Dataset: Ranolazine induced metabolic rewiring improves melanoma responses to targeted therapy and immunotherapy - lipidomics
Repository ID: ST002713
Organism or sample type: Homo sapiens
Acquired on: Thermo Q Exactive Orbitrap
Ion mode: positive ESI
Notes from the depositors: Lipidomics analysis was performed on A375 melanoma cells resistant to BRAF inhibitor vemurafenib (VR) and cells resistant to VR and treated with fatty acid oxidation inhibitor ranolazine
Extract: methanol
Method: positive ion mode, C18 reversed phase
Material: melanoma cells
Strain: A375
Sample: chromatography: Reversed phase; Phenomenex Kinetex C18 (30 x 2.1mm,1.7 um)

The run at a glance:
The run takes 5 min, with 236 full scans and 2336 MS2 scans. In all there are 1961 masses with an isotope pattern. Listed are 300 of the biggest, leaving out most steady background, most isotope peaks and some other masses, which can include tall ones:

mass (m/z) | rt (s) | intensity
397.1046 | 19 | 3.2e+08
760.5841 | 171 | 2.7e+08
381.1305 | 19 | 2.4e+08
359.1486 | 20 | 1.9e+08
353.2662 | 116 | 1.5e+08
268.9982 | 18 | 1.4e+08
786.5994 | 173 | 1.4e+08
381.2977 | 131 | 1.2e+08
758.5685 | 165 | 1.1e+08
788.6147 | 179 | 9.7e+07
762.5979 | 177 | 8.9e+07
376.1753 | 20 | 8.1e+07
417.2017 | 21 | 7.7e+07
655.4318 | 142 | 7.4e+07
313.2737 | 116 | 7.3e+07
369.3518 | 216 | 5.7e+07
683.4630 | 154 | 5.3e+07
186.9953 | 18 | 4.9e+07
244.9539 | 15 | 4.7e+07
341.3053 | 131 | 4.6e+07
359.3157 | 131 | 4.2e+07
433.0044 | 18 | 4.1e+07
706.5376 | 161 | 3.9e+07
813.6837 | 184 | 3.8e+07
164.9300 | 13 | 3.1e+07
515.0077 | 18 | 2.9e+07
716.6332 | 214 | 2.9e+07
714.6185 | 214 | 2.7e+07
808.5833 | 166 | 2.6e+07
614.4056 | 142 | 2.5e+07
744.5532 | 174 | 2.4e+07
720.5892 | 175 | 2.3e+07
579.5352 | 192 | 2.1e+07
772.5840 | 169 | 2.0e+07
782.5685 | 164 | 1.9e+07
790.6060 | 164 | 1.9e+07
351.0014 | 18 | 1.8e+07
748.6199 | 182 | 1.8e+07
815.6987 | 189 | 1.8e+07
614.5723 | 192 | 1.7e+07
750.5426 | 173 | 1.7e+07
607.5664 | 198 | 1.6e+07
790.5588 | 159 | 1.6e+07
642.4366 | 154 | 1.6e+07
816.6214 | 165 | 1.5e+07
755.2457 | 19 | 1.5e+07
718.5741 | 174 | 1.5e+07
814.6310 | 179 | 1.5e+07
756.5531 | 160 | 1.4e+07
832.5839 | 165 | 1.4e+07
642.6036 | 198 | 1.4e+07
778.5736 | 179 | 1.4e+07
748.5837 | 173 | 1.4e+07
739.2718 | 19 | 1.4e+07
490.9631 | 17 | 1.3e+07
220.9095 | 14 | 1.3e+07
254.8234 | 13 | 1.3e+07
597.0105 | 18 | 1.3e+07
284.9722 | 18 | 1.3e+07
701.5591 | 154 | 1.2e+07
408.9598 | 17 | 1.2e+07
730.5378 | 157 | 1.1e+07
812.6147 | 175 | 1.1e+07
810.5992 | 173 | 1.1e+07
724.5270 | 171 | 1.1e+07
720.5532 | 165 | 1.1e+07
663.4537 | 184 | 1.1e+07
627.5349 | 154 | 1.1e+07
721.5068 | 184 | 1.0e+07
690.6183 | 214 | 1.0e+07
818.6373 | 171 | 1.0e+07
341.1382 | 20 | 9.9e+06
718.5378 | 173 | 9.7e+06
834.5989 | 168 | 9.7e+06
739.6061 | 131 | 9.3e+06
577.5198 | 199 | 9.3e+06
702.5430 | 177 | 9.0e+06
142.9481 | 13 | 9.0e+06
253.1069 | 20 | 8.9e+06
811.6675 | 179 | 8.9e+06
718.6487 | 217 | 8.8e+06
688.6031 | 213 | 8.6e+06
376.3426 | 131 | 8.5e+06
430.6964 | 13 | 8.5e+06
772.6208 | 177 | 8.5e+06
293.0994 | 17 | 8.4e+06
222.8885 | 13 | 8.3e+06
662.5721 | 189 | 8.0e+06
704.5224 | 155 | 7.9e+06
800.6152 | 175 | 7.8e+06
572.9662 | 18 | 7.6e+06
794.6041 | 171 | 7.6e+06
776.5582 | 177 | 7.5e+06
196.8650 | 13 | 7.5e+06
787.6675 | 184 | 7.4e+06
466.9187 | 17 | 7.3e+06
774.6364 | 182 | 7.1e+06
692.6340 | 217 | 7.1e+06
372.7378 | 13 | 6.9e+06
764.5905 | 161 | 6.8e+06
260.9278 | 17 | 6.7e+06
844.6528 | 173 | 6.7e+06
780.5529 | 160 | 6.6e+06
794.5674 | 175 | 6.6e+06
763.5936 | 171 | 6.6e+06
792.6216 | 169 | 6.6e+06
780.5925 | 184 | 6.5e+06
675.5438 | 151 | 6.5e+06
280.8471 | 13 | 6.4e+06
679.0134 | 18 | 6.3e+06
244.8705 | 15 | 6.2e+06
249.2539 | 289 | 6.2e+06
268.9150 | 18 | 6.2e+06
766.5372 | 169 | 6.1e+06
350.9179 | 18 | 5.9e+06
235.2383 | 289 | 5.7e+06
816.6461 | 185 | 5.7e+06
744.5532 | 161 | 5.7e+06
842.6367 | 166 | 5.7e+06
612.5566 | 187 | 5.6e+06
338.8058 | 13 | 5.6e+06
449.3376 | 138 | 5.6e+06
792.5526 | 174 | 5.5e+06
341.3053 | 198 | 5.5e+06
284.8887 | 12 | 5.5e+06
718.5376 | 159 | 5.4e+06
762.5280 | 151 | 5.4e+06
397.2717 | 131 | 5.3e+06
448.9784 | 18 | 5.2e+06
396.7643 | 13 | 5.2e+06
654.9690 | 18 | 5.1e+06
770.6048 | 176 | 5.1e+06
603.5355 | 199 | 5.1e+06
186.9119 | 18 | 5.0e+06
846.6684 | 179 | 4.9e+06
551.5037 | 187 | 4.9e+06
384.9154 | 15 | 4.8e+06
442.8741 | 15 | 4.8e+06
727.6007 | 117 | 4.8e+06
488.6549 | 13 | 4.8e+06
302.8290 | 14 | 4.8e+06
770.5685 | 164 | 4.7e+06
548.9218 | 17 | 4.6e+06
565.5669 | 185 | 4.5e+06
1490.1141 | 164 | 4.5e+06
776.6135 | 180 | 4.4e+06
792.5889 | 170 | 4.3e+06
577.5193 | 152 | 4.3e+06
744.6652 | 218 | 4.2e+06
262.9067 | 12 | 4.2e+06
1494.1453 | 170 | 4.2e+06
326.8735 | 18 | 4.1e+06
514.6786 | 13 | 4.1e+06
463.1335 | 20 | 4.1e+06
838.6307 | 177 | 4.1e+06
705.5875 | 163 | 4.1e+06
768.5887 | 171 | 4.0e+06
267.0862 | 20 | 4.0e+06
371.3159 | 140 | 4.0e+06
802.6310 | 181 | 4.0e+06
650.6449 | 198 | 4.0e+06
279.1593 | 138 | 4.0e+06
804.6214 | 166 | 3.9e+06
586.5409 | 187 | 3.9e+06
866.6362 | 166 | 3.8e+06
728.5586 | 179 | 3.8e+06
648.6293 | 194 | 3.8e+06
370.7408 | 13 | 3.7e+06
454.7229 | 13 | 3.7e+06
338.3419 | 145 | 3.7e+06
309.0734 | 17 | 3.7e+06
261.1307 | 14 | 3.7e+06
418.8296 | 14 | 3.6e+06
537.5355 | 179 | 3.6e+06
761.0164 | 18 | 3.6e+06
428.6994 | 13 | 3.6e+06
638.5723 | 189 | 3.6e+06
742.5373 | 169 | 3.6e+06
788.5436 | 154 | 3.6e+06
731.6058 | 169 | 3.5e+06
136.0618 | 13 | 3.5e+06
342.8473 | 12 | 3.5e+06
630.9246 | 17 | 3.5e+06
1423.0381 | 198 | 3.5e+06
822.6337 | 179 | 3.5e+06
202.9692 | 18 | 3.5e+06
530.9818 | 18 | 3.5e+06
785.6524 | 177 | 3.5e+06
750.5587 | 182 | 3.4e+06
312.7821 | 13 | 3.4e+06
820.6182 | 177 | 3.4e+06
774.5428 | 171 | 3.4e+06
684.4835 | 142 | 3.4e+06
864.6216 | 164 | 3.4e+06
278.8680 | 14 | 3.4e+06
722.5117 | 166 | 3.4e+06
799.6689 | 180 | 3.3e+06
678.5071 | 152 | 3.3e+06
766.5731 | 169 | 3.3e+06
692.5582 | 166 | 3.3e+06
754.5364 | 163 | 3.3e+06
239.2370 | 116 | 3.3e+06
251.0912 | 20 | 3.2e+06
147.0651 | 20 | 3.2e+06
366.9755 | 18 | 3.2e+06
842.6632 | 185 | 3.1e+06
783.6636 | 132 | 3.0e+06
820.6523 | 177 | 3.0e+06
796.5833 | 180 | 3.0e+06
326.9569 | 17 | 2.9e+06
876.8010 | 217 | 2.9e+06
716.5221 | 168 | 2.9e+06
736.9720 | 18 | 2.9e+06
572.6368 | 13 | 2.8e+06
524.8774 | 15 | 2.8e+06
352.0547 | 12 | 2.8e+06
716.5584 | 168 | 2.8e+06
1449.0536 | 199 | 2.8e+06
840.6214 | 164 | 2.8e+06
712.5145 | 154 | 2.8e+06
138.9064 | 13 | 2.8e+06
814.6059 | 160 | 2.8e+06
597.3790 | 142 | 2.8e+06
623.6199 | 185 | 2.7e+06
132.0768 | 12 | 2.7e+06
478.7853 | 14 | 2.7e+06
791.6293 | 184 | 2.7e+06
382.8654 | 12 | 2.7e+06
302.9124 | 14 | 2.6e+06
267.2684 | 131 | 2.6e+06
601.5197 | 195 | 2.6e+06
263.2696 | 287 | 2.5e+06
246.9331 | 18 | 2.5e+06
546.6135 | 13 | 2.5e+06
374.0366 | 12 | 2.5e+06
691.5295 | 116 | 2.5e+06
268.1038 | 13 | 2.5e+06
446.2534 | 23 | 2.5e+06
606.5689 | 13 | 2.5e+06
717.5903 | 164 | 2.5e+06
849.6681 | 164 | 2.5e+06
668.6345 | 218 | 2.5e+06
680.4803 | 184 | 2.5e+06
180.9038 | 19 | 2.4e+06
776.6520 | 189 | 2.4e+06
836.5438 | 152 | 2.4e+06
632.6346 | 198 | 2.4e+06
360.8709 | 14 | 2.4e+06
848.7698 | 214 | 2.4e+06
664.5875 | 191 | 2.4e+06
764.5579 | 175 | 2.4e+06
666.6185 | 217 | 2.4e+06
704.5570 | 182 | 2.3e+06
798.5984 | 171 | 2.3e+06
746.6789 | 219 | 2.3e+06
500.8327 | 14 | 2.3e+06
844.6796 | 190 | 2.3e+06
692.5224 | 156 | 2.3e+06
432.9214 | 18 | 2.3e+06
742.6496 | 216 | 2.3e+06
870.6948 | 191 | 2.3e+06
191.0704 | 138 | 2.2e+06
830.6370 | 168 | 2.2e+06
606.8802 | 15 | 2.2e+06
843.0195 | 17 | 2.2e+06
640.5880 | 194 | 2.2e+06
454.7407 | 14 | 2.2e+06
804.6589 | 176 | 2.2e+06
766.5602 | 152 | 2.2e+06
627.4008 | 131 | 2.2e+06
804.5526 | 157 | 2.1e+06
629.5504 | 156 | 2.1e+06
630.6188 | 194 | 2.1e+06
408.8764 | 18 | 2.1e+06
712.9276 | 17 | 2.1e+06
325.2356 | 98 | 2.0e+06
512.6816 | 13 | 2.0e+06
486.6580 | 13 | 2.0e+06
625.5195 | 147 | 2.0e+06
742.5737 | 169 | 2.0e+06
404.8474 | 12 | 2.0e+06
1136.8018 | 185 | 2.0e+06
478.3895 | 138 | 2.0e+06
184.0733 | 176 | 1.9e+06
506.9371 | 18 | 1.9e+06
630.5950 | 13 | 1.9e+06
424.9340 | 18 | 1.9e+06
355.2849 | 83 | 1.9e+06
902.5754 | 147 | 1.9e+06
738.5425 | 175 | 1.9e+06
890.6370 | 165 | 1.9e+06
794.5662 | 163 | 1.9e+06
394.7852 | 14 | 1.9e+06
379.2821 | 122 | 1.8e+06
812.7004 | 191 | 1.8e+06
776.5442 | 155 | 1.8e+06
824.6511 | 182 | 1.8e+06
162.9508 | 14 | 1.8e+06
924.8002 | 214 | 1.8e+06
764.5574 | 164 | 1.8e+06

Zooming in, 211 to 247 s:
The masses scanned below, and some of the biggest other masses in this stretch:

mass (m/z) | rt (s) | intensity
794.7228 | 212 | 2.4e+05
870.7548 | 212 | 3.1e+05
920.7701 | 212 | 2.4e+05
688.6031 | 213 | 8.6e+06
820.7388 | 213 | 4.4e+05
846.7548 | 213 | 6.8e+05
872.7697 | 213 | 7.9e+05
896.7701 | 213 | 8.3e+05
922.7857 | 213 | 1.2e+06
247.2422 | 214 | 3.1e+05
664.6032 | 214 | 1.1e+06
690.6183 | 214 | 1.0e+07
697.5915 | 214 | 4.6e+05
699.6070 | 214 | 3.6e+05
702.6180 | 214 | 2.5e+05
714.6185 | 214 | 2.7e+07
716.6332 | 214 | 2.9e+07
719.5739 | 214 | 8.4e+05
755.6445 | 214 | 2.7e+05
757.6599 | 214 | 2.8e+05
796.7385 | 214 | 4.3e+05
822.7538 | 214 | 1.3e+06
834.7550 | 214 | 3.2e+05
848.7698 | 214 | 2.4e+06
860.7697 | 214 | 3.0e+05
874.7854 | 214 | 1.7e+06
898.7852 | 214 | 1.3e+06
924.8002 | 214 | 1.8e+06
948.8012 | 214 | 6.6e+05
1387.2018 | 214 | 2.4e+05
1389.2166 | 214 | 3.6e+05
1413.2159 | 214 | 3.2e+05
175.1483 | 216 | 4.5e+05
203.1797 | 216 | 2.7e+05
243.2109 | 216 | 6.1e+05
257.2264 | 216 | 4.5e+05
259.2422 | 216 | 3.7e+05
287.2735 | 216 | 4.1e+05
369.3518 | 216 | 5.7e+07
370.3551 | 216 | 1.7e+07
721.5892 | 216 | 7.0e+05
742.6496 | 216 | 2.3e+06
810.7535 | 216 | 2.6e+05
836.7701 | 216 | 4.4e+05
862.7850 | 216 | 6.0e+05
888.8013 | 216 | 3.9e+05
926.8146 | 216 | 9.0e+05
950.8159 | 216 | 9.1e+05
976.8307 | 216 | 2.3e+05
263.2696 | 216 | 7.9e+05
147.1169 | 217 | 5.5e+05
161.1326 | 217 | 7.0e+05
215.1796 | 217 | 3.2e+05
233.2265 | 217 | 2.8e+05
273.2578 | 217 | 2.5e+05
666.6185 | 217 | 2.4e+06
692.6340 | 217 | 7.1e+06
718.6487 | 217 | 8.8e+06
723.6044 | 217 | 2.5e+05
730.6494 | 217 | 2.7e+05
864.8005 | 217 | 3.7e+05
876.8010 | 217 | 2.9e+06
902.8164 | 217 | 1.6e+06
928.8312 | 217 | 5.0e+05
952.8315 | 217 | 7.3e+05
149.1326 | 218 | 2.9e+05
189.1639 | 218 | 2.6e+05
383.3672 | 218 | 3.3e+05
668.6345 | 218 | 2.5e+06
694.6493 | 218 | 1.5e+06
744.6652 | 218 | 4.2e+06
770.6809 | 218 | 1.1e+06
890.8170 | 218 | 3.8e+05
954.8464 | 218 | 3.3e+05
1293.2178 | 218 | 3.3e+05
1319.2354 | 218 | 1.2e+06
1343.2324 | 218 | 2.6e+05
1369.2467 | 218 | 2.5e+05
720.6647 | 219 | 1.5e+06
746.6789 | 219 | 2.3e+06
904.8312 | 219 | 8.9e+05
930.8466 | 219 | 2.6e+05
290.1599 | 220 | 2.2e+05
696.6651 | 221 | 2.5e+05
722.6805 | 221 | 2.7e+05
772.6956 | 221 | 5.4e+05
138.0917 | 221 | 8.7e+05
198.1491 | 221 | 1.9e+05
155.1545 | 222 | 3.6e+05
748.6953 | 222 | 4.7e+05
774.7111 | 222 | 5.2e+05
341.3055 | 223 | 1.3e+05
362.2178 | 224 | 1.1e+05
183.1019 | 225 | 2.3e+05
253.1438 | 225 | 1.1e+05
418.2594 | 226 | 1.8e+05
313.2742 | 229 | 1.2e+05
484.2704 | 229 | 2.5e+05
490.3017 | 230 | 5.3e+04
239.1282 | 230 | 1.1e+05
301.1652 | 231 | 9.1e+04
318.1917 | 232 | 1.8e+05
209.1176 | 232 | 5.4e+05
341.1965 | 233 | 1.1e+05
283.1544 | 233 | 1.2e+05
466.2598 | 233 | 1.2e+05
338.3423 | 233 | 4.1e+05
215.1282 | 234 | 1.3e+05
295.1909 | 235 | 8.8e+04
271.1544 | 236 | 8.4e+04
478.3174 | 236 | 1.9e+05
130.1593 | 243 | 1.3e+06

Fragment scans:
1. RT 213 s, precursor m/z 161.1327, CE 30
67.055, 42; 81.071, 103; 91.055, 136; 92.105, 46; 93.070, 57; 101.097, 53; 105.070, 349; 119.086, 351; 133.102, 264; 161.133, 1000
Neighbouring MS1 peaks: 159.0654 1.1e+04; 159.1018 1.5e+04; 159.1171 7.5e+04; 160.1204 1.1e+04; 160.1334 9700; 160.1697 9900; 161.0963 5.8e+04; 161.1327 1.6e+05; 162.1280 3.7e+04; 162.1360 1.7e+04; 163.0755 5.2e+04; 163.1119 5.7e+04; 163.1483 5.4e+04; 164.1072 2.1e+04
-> Composition C12H17+; not identified further. May be an in-source fragment. (p = 0.99).
Assigned peaks: 161.133: C12H17+ (precursor); 133.102: C10H13+ loss of C2H4; 119.086: C9H11+ loss of C3H6; 105.070: C8H9+ loss of C4H8; 93.070: C7H9+ loss of C5H8; 91.055: C7H7+ loss of C5H10; 81.071: C6H9+ loss of C6H8; 67.055: C5H7+ loss of C7H10

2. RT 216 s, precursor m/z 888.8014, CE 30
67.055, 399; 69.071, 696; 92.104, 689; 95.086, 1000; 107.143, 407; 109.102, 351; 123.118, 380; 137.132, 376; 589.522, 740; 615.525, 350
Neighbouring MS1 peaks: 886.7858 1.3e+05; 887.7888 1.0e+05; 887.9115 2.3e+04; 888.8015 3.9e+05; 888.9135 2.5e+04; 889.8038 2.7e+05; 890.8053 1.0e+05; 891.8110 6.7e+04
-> Composition C56H106NO6+; not identified further. (p = 0.96). Likely class: Glycerolipids.
Assigned peaks: 615.525: C39H69NO4+•; 589.522: C38H69O4+; 137.132: C10H17+; 123.118: C9H15+; 109.102: C8H13+; 95.086: C7H11+; 69.071: C5H9+; 67.055: C5H7+

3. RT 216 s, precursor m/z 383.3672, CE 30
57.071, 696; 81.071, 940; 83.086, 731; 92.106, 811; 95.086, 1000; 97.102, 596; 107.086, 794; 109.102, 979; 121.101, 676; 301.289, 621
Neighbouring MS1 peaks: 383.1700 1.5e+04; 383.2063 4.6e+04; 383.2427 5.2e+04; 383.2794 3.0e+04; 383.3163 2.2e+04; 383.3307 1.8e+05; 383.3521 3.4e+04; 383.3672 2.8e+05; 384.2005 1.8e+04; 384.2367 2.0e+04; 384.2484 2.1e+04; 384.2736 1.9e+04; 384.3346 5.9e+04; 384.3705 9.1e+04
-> Ion formula probably C28H47+. (p = 0.76) The spectrum may be mixed.
Chance of each structure: Campesterol, CC(C)C(C)CCC(C)C1CCC2C3CC=C4CC(O)CCC4(C)C3CCC12C as [M+H-H2O]+, p=0.09; Spongesterol, CC(C)C(C)C=CC(C)C1CCC2C3CCC4CC(O)CCC4(C)C3CCC12C as [M+H-H2O]+, p=0.04; CC=CCCC(C)C1CCC2C3CCC4C5CC5(C)CCC4(C)C3CCC12C as [M+H]+, p=0.03; none of these, p=0.84
Assigned peaks: 301.289: C22H37+ loss of C6H10; 121.101: C9H13+; 109.102: C8H13+; 107.086: C8H11+; 97.102: C7H13+; 95.086: C7H11+; 83.086: C6H11+; 81.071: C6H9+; 57.071: C4H9+

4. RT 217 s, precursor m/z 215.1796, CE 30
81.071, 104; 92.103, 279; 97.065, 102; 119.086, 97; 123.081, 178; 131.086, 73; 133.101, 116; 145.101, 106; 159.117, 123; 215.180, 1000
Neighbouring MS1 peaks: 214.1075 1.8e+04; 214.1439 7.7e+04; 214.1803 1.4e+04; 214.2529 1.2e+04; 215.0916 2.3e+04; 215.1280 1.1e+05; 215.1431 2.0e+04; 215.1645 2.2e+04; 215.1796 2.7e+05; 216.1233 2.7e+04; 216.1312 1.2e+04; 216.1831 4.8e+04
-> Composition C16H23+; not identified further. (p = 0.99).
Assigned peaks: 215.180: C16H23+ (precursor); 159.117: C12H15+ loss of C4H8; 145.101: C11H13+ loss of C5H10; 133.101: C10H13+ loss of C6H10; 131.086: C10H11+ loss of C6H12; 119.086: C9H11+ loss of C7H12; 81.071: C6H9+

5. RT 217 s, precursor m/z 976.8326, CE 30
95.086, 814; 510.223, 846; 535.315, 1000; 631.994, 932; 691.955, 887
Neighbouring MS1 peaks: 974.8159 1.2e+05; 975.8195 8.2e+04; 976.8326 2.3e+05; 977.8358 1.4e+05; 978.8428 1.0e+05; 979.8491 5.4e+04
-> Ion formula probably C63H110NO6+. Much of the strong signal is not assigned to this ion.

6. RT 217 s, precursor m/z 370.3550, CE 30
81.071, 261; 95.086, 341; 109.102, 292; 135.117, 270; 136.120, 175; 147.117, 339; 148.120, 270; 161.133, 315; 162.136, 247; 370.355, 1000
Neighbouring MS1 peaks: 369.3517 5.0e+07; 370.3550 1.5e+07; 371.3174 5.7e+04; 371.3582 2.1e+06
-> Composition C27H45+; not identified further. (p = 0.98) Likely class: Steroids and steroid derivatives. The selected precursor is its M+1 isotope peak.

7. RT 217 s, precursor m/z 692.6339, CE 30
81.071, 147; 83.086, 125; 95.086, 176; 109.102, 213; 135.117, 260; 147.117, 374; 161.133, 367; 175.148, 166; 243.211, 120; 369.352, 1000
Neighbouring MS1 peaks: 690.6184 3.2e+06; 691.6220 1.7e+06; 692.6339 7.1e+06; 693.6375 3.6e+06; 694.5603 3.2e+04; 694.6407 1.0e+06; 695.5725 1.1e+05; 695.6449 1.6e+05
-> Level 3: CE 20:3 | C47H78O2 | [M+NH4]+.
Assigned peaks: 243.211: C18H27+; 175.148: C13H19+; 161.133: C12H17+; 147.117: C11H15+; 135.117: C10H15+; 109.102: C8H13+; 95.086: C7H11+; 83.086: C6H11+; 81.071: C6H9+

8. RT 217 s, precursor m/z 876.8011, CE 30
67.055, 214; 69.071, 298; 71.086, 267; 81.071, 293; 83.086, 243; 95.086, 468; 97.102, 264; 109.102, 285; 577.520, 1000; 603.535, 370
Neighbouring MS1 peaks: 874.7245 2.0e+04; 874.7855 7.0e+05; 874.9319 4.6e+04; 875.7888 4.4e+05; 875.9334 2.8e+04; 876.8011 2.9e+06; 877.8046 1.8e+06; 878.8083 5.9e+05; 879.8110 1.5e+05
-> Level 3: TG 52:2 | C55H102O6 | [M+NH4]+.
Assigned peaks: 109.102: C8H13+; 97.102: C7H13+; 95.086: C7H11+; 83.086: C6H11+; 81.071: C6H9+; 71.086: C5H11+; 69.071: C5H9+; 67.055: C5H7+

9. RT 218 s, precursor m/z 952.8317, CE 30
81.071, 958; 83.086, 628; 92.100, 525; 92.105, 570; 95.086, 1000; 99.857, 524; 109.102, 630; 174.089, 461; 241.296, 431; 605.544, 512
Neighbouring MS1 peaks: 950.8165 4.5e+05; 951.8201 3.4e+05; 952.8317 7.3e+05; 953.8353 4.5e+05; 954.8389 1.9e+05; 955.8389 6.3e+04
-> Ion formula probably C61H110NO6+.
Assigned peaks: 109.102: C8H13+; 95.086: C7H11+; 83.086: C6H11+; 81.071: C6H9+

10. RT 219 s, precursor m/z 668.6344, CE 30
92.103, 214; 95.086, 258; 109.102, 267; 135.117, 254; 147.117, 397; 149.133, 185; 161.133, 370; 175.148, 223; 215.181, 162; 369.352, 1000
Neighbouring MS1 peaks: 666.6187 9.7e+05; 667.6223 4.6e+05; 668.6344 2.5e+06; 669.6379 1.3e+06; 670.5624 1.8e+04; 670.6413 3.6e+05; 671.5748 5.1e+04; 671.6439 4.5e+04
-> Lipid: CE 18:1 (C45H78O2, [M+NH4]+). Double-bond position and branching are not determined.
Assigned peaks: 215.181: C16H23+; 175.148: C13H19+; 161.133: C12H17+; 149.133: C11H17+; 147.117: C11H15+; 135.117: C10H15+; 109.102: C8H13+; 95.086: C7H11+

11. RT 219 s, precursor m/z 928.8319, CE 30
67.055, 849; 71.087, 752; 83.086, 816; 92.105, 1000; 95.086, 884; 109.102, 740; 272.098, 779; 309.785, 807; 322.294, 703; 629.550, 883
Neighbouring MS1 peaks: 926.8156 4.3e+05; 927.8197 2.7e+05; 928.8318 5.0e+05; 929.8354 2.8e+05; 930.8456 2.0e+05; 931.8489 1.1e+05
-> Ion formula probably C59H110NO6+. Much of the strong signal is not assigned to this ion.

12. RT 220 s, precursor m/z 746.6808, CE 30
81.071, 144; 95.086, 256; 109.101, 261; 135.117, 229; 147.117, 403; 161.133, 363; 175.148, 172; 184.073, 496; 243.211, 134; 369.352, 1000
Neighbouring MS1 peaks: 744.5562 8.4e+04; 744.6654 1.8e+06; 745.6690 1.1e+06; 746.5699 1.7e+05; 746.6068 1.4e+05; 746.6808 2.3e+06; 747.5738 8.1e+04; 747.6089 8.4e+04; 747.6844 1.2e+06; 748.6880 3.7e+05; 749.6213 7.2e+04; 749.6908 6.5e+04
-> Level 3: CE 24:4 | C51H84O2 | [M+NH4]+.
Assigned peaks: 243.211: C18H27+; 161.133: C12H17+; 147.117: C11H15+; 135.117: C10H15+; 109.101: C8H13+; 95.086: C7H11+; 81.071: C6H9+

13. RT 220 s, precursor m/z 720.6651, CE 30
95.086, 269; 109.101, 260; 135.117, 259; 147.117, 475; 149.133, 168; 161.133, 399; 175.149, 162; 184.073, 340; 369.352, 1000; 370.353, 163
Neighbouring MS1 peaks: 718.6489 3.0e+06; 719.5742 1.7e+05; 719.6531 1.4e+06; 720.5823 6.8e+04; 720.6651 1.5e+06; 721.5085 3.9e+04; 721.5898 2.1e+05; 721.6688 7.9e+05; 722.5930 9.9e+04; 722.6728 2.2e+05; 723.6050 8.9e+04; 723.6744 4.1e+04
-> Lipid: CE 22:3 (C49H82O2, [M+NH4]+).
Assigned peaks: 175.149: C13H19+; 161.133: C12H17+; 149.133: C11H17+; 147.117: C11H15+; 135.117: C10H15+; 109.101: C8H13+; 95.086: C7H11+

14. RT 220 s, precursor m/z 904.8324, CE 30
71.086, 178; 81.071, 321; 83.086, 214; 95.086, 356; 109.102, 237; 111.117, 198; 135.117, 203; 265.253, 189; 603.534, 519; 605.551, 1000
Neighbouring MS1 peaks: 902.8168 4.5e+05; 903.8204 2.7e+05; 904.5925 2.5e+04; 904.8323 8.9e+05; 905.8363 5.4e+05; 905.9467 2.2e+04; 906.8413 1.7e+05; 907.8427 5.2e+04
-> Level 3: TG 54:2 | C57H106O6 | [M+NH4]+.
Assigned peaks: 605.551: C39H73O4+; 265.253: C18H33O+; 111.117: C8H15+; 109.102: C8H13+; 95.086: C7H11+; 83.086: C6H11+; 81.071: C6H9+; 71.086: C5H11+

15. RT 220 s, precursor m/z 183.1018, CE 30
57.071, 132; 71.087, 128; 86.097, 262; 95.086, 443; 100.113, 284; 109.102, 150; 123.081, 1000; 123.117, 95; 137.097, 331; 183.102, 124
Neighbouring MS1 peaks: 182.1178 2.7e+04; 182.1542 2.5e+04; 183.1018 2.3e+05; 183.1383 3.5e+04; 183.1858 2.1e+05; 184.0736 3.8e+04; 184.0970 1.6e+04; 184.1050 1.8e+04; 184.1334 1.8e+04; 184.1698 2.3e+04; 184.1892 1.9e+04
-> Losses from the precursor: CH2O2 to 137.097, C2H4O2 to 123.081. Low-mass fragments fit 123.117 C9H15+, 109.102 C8H13+, 95.086 C7H11+, 71.087 C5H11+, 57.071 C4H9+. The spectrum may be mixed.

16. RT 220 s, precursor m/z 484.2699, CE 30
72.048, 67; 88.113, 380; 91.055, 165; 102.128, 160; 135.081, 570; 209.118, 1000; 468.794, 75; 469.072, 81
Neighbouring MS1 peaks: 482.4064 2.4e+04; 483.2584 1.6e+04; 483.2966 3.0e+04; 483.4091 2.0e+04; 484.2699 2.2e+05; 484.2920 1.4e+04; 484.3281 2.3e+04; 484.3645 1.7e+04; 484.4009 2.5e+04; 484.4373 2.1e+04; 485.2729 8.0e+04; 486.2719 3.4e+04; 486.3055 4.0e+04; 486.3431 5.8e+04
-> Ion formula probably C28H38NO6+. Another ion of the same compound would help confirm this. (p = 0.86).
Assigned peaks: 209.118: C12H17O3+; 135.081: C9H11O+; 102.128: C6H16N+; 91.055: C7H7+; 88.113: C5H14N+

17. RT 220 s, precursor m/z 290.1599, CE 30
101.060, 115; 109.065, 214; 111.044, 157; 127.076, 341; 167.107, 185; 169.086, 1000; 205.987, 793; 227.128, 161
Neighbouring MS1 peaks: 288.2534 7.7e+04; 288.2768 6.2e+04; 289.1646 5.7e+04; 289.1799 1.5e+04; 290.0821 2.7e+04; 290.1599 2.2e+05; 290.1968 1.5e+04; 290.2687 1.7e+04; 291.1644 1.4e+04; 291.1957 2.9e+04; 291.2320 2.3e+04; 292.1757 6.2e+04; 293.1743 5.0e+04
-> Ion formula probably C13H24NO6+. The call may need more than this one scan. (p = 0.82).
Assigned peaks: 169.086: C9H13O3+; 167.107: C10H15O2+; 127.076: C7H11O2+; 111.044: C6H7O2+; 109.065: C7H9O+; 101.060: C5H9O2+

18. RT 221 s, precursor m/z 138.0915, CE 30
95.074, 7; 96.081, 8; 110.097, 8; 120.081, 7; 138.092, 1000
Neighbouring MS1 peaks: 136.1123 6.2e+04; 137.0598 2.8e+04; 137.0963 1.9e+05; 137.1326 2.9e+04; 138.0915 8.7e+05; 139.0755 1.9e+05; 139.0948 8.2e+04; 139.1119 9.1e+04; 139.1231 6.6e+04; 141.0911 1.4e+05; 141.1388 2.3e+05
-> Likely formula C8H11NO ([M+H]+, ion C8H12NO+). (p = 0.79).
Assigned peaks: 138.092: C8H12NO+ (precursor); 120.081: C8H10N+ loss of H2O; 110.097: C7H12N+ loss of CO; 96.081: C6H10N+ loss of C2H2O

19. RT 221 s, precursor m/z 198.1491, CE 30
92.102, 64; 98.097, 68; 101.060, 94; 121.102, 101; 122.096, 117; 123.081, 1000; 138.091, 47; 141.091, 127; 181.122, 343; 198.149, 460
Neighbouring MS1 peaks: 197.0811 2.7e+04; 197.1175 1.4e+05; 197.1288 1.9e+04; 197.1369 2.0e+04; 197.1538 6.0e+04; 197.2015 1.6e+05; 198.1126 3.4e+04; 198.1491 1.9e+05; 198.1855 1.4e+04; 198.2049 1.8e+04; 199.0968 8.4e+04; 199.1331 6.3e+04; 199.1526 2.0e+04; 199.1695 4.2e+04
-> Likely formula C11H19NO2 ([M+H]+, ion C11H20NO2+). (p = 0.86).
Assigned peaks: 198.149: C11H20NO2+ (precursor); 141.091: C8H13O2+ loss of C3H7N; 123.081: C8H11O+ loss of C3H9NO; 122.096: C8H12N+ loss of C3H8O2; 121.102: C9H13+ loss of C2H7NO2; 101.060: C5H9O2+ loss of C6H11N; 98.097: C6H12N+

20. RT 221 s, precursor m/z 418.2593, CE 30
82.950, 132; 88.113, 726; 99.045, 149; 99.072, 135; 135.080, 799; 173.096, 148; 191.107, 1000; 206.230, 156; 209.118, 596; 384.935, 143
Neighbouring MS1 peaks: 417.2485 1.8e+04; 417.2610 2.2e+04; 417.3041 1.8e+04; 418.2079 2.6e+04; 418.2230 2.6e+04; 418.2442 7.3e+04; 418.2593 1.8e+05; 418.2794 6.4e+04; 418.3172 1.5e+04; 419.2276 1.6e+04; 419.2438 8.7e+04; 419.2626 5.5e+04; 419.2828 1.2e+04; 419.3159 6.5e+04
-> Composition C24H36NO5+; not identified further. (p = 0.98) Likely class: Benzene and substituted derivatives. A better scan would help confirm this. The spectrum may be mixed.
Assigned peaks: 209.118: C12H17O3+; 191.107: C12H15O2+; 173.096: C12H13O+; 99.045: C5H7O2+

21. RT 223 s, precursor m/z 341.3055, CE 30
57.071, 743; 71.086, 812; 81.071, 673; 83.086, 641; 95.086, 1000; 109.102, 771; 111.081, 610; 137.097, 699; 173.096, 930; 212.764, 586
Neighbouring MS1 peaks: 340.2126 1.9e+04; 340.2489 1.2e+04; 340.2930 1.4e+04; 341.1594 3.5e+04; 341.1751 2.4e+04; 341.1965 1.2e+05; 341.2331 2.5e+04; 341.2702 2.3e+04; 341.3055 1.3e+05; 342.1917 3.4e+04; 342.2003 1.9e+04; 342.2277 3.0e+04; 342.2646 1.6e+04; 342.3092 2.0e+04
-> [M+H]+ of C21H40O3; a weak lead is methyl 9-oxoicosanoate, CCCCCCCCCCCC(=O)CCCCCCCC(=O)OC or something close to it. (p = 0.52) The spectrum may be mixed.
Chance of each structure for C21H40O3 [M+H]+: methyl 9-oxoicosanoate, CCCCCCCCCCCC(=O)CCCCCCCC(=O)OC, p=0.15; methyl 2-oxoicosanoate, CCCCCCCCCCCCCCCCCCC(=O)C(=O)OC, p=0.04; methyl 7-oxoicosanoate, CCCCCCCCCCCCCC(=O)CCCCCC(=O)OC, p=0.03; none of these, p=0.78
Assigned peaks: 137.097: C9H13O+; 111.081: C7H11O+; 109.102: C8H13+; 95.086: C7H11+; 83.086: C6H11+; 81.071: C6H9+; 71.086: C5H11+; 57.071: C4H9+

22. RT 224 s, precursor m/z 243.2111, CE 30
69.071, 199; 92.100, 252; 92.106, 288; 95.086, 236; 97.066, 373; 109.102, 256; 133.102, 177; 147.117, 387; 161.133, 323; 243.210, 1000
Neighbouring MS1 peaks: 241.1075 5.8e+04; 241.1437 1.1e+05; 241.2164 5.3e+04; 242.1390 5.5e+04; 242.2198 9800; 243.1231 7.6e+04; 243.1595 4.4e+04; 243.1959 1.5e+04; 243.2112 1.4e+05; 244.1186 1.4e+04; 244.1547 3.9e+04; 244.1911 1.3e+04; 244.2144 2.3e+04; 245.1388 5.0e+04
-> Low-mass fragments fit 147.117 C11H15+, 133.102 C10H13+, 109.102 C8H13+, 95.086 C7H11+, 69.071 C5H9+. The spectrum may be mixed.

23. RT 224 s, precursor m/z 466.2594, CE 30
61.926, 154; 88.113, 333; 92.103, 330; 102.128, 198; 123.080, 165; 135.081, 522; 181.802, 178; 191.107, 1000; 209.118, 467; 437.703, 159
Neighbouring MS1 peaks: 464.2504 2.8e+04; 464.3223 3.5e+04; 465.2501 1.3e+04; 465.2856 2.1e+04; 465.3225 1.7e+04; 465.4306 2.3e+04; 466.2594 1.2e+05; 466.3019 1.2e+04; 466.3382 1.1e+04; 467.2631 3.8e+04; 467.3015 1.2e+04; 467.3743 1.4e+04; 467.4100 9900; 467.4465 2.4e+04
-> Composition C28H36NO5+; not identified further. (p = 0.93). Likely class: Benzene and substituted derivatives.
Assigned peaks: 209.118: C12H17O3+; 191.107: C12H15O2+; 135.081: C9H11O+

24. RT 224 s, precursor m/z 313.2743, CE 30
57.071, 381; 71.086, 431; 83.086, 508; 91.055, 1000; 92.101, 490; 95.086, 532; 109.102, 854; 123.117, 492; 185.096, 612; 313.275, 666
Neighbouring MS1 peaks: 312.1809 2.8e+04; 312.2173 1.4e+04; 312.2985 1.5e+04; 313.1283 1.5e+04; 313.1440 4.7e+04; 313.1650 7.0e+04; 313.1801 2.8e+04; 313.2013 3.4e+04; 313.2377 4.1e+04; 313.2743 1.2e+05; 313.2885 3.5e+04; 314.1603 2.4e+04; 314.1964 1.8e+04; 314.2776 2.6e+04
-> Likely formula C19H36O3 ([M+H]+, ion C19H37O3+). (p = 0.83) The spectrum may be mixed.
Assigned peaks: 313.275: C19H37O3+ (precursor); 123.117: C9H15+; 109.102: C8H13+; 95.086: C7H11+; 91.055: C7H7+; 83.086: C6H11+; 71.086: C5H11+; 57.071: C4H9+

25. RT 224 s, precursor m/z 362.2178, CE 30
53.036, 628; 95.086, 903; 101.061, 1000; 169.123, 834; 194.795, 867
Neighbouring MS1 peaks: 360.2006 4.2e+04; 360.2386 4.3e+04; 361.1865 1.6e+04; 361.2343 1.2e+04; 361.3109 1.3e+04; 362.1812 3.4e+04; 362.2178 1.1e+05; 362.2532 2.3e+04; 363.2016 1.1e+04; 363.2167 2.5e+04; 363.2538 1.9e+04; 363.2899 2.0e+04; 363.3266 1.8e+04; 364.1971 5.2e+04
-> Likely formula C17H28O7 ([M+NH4]+, ion C17H32NO7+). A better scan would help confirm this. (p = 0.76).
Chance of each structure for C17H28O7 [M+NH4]+: [6-oxo-6-(2-prop-2-enoyloxyethoxy)hexyl] 6-hydroxyhexanoate, C=CC(=O)OCCOC(=O)CCCCCOC(=O)CCCCCO, p=0.38; none of these, p=0.62
Assigned peaks: 169.123: C10H17O2+; 101.061: C5H9O2+; 95.086: C7H11+

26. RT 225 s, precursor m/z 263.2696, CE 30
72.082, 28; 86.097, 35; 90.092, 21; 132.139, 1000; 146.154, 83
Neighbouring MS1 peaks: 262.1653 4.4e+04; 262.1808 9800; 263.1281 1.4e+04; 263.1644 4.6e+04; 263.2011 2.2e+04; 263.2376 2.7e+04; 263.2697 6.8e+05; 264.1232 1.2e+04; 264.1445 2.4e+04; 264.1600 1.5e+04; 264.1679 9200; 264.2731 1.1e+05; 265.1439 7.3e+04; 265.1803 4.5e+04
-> Possibly a dimer of the ion at 132.139. Low-mass fragments fit 146.154 C8H20NO+, 132.139 C7H18NO+.

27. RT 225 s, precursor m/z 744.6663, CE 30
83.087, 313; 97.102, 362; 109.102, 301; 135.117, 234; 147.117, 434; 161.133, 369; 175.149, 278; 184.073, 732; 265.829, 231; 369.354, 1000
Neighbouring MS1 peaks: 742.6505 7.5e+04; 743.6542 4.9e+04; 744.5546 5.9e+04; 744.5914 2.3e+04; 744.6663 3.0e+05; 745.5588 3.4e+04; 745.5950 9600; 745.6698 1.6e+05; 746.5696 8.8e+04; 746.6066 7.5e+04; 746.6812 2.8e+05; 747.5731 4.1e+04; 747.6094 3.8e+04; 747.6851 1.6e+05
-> Fragments are those of a cholesteryl ester. Mass fits CE 24:5, C51H82O2, as [M+NH4]+.
Assigned peaks: 369.354: C27H45+; 175.149: C13H19+; 161.133: C12H17+; 147.117: C11H15+; 135.117: C10H15+; 109.102: C8H13+; 97.102: C7H13+; 83.087: C6H11+

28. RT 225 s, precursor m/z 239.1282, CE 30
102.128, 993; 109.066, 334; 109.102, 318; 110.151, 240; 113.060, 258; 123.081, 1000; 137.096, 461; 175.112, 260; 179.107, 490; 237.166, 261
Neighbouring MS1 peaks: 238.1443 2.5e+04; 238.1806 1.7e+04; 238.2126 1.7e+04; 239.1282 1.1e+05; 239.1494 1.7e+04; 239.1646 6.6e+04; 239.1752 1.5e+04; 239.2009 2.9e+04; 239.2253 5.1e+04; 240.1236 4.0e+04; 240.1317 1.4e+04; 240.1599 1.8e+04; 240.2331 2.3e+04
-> Ion formula probably C13H19O4+. May be an in-source fragment. (p = 0.79) The spectrum may be mixed.
Assigned peaks: 175.112: C12H15O+ loss of CH2O2 + H2O; 137.096: C9H13O+; 123.081: C8H11O+; 113.060: C6H9O2+; 109.102: C8H13+; 109.066: C7H9O+

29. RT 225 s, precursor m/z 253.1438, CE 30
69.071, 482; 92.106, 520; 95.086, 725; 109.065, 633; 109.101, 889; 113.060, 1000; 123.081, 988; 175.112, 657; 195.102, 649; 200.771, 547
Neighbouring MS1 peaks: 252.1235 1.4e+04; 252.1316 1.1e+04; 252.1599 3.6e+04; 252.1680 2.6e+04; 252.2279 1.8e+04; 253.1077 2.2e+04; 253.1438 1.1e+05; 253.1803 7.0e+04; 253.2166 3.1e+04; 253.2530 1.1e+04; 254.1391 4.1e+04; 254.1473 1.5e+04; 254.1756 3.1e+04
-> Ion formula probably C14H21O4+. (p = 0.83) The spectrum may be mixed.
Assigned peaks: 195.102: C11H15O3+ loss of C3H6O; 175.112: C12H15O+ loss of C2H6O3; 123.081: C8H11O+; 113.060: C6H9O2+; 109.101: C8H13+; 109.065: C7H9O+; 95.086: C7H11+; 69.071: C5H9+

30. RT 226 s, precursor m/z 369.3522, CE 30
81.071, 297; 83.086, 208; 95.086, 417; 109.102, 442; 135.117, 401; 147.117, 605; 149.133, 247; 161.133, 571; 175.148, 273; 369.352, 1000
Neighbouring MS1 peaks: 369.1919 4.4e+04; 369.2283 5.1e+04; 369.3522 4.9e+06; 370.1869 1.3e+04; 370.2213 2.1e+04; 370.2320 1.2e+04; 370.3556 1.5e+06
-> Composition C27H45+; not identified further. (p = 1.00). Likely class: Steroids and steroid derivatives. May be an in-source fragment.
Assigned peaks: 369.352: C27H45+ (precursor); 175.148: C13H19+; 161.133: C12H17+; 149.133: C11H17+; 147.117: C11H15+; 135.117: C10H15+; 109.102: C8H13+; 95.086: C7H11+; 83.086: C6H11+; 81.071: C6H9+

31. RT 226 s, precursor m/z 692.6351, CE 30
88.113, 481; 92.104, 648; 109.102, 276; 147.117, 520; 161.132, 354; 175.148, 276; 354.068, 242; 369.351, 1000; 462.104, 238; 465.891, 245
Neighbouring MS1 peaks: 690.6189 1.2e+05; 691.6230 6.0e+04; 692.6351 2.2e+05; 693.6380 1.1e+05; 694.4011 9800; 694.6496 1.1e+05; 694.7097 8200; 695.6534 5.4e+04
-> Composition C47H82NO2+; not identified further.

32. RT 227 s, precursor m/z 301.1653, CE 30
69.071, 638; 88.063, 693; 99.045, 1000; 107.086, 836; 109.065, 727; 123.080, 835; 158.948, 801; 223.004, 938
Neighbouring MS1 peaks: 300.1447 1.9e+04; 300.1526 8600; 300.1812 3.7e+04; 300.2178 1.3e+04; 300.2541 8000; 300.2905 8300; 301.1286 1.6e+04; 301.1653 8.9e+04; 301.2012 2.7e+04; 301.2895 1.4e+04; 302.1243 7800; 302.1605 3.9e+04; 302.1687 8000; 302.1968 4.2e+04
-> Ion formula probably C15H25O6+. Another ion of the same compound would help confirm this. (p = 0.78).
Assigned peaks: 123.080: C8H11O+; 109.065: C7H9O+; 107.086: C8H11+; 99.045: C5H7O2+; 69.071: C5H9+

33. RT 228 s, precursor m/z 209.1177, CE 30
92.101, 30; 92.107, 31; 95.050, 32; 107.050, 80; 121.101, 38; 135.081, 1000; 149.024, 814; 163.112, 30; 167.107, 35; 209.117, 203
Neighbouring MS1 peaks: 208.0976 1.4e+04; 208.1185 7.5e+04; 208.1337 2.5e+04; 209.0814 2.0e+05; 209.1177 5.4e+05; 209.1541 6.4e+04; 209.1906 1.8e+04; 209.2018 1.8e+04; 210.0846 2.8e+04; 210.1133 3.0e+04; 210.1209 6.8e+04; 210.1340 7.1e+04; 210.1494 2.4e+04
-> Composition C12H17O3+; not identified further. May be an in-source fragment. (p = 0.99).
Assigned peaks: 209.117: C12H17O3+ (precursor); 135.081: C9H11O+ loss of C3H6O2; 107.050: C7H7O+

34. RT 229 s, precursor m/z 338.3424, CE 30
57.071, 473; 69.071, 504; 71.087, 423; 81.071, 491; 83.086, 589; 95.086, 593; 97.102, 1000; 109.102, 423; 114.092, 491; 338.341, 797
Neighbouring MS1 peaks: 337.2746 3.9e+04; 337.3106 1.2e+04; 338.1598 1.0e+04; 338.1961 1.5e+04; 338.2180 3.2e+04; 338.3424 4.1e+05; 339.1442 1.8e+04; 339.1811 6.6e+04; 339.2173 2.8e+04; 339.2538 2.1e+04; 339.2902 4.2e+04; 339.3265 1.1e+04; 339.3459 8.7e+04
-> Level 3: C22H43NO | [M+H]+ | FA 22:1 amide or isomer. Belongs to fatty acid amide.
Assigned peaks: 338.341: C22H44NO+ (precursor); 114.092: C6H12NO+; 109.102: C8H13+; 97.102: C7H13+; 95.086: C7H11+; 83.086: C6H11+; 81.071: C6H9+; 71.087: C5H11+; 69.071: C5H9+; 57.071: C4H9+

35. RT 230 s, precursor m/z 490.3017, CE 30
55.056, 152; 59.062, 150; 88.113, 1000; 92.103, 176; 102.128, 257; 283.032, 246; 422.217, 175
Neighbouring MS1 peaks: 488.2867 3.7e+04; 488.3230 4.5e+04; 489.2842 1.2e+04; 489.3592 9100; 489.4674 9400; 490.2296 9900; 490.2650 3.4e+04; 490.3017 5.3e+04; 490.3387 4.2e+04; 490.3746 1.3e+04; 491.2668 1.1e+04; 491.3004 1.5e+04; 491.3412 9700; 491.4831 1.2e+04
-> Ranked ion formulas (unconfirmed): C24H44NO9+ 0.19. Low-mass fragments fit 102.128 C6H16N+, 88.113 C5H14N+. The spectrum may be mixed.

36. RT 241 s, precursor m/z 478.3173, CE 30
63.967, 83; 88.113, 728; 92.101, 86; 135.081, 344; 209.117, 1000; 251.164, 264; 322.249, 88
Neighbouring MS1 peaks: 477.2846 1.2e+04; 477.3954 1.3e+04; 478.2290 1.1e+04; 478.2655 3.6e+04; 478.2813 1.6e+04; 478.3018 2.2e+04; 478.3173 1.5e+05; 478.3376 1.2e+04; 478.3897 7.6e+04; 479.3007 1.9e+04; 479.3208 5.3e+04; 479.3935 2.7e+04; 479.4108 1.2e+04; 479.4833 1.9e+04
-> Ion formula probably C27H44NO6+. The call may need more than this one scan. The spectrum may be mixed.

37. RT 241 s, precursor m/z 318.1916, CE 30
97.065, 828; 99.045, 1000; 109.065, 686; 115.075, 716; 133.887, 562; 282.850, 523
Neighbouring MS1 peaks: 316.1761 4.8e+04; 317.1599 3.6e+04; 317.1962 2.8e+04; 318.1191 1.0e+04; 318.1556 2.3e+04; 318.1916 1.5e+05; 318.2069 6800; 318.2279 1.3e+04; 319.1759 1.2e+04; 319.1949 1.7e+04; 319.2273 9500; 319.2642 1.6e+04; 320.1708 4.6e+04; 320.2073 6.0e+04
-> Ion formula probably C15H28NO6+. A better scan would help confirm this. (p = 0.87).
Assigned peaks: 115.075: C6H11O2+; 109.065: C7H9O+; 99.045: C5H7O2+; 97.065: C6H9O+

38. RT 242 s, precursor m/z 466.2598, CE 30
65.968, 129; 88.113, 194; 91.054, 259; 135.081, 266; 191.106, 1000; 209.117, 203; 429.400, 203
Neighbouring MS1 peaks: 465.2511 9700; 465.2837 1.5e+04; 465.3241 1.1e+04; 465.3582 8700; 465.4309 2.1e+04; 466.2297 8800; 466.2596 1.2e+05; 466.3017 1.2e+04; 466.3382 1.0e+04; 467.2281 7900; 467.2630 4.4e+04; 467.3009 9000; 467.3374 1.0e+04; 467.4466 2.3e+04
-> Ion formula probably C28H36NO5+. A better scan would help confirm this.

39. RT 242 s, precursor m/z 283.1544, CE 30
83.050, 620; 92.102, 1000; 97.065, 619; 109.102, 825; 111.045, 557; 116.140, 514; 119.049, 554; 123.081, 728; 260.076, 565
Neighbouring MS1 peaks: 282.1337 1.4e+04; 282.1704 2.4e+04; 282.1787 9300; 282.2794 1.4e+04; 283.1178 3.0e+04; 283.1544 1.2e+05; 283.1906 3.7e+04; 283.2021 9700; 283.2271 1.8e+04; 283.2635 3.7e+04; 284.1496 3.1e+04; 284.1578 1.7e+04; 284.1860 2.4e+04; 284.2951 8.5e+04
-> Ion formula probably C15H23O5+. (p = 0.51) The spectrum may be mixed.
Assigned peaks: 123.081: C8H11O+; 119.049: C8H7O+; 111.045: C6H7O2+; 109.102: C8H13+; 97.065: C6H9O+; 83.050: C5H7O+

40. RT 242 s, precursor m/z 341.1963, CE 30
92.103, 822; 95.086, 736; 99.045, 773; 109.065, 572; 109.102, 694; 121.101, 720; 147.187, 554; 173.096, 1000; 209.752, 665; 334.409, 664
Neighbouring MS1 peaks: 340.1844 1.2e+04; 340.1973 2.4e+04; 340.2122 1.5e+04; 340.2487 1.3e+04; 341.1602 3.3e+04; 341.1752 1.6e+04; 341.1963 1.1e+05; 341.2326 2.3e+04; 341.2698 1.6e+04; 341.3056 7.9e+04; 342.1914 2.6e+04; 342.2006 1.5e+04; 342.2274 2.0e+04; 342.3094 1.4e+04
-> Ion formula probably C18H29O6+. The call may need more than this one scan. The spectrum may be mixed.

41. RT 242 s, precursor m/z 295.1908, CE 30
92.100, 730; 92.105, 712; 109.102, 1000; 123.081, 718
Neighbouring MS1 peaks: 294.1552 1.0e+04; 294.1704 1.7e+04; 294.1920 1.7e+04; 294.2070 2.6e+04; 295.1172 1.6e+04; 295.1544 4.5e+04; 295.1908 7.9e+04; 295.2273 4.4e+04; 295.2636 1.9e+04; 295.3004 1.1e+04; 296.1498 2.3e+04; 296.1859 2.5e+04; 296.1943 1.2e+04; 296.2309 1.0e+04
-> Ion formula probably C17H27O4+. (p = 0.53) The spectrum may be mixed.
Assigned peaks: 123.081: C8H11O+; 109.102: C8H13+

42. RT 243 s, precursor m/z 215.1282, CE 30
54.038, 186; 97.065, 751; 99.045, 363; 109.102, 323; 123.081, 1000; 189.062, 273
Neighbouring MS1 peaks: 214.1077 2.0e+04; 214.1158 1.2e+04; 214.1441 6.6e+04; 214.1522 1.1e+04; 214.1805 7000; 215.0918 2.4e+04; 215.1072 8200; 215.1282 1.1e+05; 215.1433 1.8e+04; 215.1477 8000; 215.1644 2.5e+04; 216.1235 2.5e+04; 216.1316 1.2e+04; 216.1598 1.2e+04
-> Likely formula C11H18O4 ([M+H]+, ion C11H19O4+). (p = 0.75).
Assigned peaks: 123.081: C8H11O+ loss of C3H8O3; 109.102: C8H13+; 99.045: C5H7O2+; 97.065: C6H9O+

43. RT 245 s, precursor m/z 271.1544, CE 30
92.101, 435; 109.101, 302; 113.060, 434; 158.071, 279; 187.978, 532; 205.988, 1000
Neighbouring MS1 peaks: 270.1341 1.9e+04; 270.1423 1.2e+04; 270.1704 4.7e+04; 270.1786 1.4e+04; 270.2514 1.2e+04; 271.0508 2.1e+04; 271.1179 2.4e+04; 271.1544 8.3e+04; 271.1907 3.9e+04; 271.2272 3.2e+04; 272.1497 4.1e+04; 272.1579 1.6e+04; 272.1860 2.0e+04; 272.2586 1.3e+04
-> Ion formula probably C14H23O5+. Another ion of the same compound would help confirm this. Much of the strong signal is not assigned to this ion. The spectrum may be mixed.

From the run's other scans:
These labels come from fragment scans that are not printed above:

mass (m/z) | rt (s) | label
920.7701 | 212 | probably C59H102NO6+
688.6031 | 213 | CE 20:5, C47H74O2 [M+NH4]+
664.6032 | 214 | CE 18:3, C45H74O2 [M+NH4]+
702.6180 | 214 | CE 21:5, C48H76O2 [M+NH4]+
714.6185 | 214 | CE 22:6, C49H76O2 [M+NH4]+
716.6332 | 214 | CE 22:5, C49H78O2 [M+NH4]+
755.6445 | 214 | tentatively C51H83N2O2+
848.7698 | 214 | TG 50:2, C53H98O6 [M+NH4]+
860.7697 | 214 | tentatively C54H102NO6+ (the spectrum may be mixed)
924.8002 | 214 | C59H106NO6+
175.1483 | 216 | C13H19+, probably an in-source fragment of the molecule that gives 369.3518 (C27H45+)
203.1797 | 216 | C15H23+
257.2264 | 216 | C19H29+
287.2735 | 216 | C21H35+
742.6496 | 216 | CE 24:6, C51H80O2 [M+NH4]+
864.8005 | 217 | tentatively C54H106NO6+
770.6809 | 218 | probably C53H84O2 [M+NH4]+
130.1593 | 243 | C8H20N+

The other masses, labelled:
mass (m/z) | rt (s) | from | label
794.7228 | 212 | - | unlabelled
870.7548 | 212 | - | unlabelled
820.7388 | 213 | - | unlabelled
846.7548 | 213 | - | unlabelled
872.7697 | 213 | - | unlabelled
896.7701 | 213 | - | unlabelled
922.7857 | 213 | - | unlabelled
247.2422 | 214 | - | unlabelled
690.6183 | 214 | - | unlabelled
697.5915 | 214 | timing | probably [M+H]+ of the molecule that gives 714.6185 (CE 22:6)
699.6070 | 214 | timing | probably [M+H]+ of the molecule that gives 716.6332 (CE 22:5)
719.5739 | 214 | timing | probably [M+Na]+ of the molecule that gives 714.6185 (CE 22:6)
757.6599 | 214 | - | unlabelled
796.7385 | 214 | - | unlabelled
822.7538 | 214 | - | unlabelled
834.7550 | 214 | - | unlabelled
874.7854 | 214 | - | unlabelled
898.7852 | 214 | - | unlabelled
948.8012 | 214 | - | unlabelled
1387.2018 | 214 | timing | probably [2M+NH4]+ of the molecule that gives 702.6180 (CE 21:5)
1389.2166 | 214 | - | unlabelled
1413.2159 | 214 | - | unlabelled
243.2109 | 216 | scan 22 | unlabelled
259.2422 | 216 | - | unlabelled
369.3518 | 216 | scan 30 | C27H45+
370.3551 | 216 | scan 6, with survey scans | probably an isotope peak of 369.3518
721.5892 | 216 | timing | probably [M+Na]+ of the molecule that gives 716.6332 (CE 22:5)
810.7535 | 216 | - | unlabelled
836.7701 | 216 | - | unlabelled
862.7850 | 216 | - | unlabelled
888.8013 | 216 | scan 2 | C56H106NO6+
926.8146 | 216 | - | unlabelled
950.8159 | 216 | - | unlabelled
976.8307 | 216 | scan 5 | tentatively C63H110NO6+ (the spectrum may be mixed)
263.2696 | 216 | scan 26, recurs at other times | unlabelled (perhaps background, or a peak's tail)
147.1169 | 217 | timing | probably an in-source fragment of the molecule that gives 744.6652 (CE 24:5)
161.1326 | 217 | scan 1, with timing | C12H17+, probably an in-source fragment of the molecule that gives 744.6652 (CE 24:5)
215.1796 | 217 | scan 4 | C16H23+
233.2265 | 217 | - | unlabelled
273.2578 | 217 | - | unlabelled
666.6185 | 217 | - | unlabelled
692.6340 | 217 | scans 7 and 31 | CE 20:3, C47H78O2 [M+NH4]+
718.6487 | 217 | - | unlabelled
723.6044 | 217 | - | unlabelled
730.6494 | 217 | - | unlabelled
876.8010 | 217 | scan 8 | TG 52:2, C55H102O6 [M+NH4]+
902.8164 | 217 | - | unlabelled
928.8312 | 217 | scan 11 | tentatively C59H110NO6+ (the spectrum may be mixed)
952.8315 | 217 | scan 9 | tentatively C61H110NO6+
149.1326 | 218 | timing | probably an in-source fragment of the molecule that gives 369.3518 (C27H45+)
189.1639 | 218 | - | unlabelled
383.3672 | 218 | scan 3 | tentatively C28H47+ (the spectrum may be mixed)
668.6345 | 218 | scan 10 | CE 18:1, C45H78O2 [M+NH4]+
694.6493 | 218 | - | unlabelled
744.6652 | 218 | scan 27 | CE 24:5, C51H82O2 [M+NH4]+
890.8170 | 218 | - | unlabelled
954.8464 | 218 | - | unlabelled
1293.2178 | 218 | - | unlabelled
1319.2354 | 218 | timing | probably [2M+NH4]+ of the molecule that gives 668.6345 (CE 18:1)
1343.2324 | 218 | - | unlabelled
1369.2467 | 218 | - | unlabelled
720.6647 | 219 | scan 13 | CE 22:3, C49H82O2 [M+NH4]+
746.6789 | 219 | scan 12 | CE 24:4, C51H84O2 [M+NH4]+
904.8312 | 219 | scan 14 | TG 54:2, C57H106O6 [M+NH4]+
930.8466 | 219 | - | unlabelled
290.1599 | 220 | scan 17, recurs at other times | tentatively C13H24NO6+ (perhaps background, or a peak's tail)
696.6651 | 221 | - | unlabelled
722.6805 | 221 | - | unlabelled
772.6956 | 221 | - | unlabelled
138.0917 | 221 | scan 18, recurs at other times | probably C8H11NO [M+H]+ (perhaps background, or a peak's tail)
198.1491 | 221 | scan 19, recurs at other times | probably C11H19NO2 [M+H]+ (perhaps background, or a peak's tail)
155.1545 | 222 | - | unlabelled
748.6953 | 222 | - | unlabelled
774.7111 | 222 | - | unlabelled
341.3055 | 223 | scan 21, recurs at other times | tentatively methyl 9-oxoicosanoate or an isomer, C21H40O3 [M+H]+ (the spectrum may be mixed) (perhaps background, or a peak's tail)
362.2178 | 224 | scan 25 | probably C17H28O7 [M+NH4]+
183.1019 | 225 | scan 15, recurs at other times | unlabelled (perhaps background, or a peak's tail)
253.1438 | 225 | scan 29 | tentatively C14H21O4+ (the spectrum may be mixed)
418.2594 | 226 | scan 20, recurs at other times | probably C24H36NO5+ (the spectrum may be mixed) (perhaps background, or a peak's tail)
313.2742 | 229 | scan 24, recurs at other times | probably C19H36O3 [M+H]+ (the spectrum may be mixed) (perhaps background, or a peak's tail)
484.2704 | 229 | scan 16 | tentatively C28H38NO6+
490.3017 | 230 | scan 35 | unlabelled
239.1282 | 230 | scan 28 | tentatively C13H19O4+ (the spectrum may be mixed)
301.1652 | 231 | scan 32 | tentatively C15H25O6+
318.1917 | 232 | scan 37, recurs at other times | tentatively C15H28NO6+ (perhaps background, or a peak's tail)
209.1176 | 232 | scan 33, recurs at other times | C12H17O3+ (perhaps background, or a peak's tail)
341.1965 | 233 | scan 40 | tentatively C18H29O6+ (the spectrum may be mixed)
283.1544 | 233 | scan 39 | tentatively C15H23O5+ (the spectrum may be mixed)
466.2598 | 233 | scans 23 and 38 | C28H36NO5+
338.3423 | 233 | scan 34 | tentatively FA 22:1 amide or an isomer, C22H43NO [M+H]+, usually a lab contaminant
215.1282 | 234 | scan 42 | probably C11H18O4 [M+H]+
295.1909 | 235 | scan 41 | tentatively C17H27O4+ (the spectrum may be mixed)
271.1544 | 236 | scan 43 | tentatively C14H23O5+ (the spectrum may be mixed)
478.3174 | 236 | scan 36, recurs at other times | tentatively C27H44NO6+ (the spectrum may be mixed) (perhaps background, or a peak's tail)

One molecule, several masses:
- At 214 s, 3 masses probably come from one molecule, CE 22:5 (C49H78O2): 716.6332 [M+NH4]+, 699.6070 [M+H]+ and 721.5892 [M+Na]+.
- At 214 s, 3 masses probably come from one molecule, CE 22:6 (C49H76O2): 714.6185 [M+NH4]+, 697.5915 [M+H]+ and 719.5739 [M+Na]+.
- At 214 s, 2 masses probably come from one molecule, CE 21:5 (C48H76O2): 702.6180 [M+NH4]+ and 1387.2018 [2M+NH4]+.
- At 218 s, 3 masses probably come from one molecule, CE 24:5 (C51H82O2): 744.6652 [M+NH4]+, 147.1169 fragment and 161.1326 fragment.
- At 218 s, 2 masses probably come from one molecule, CE 18:1 (C45H78O2): 668.6345 [M+NH4]+ and 1319.2354 [2M+NH4]+.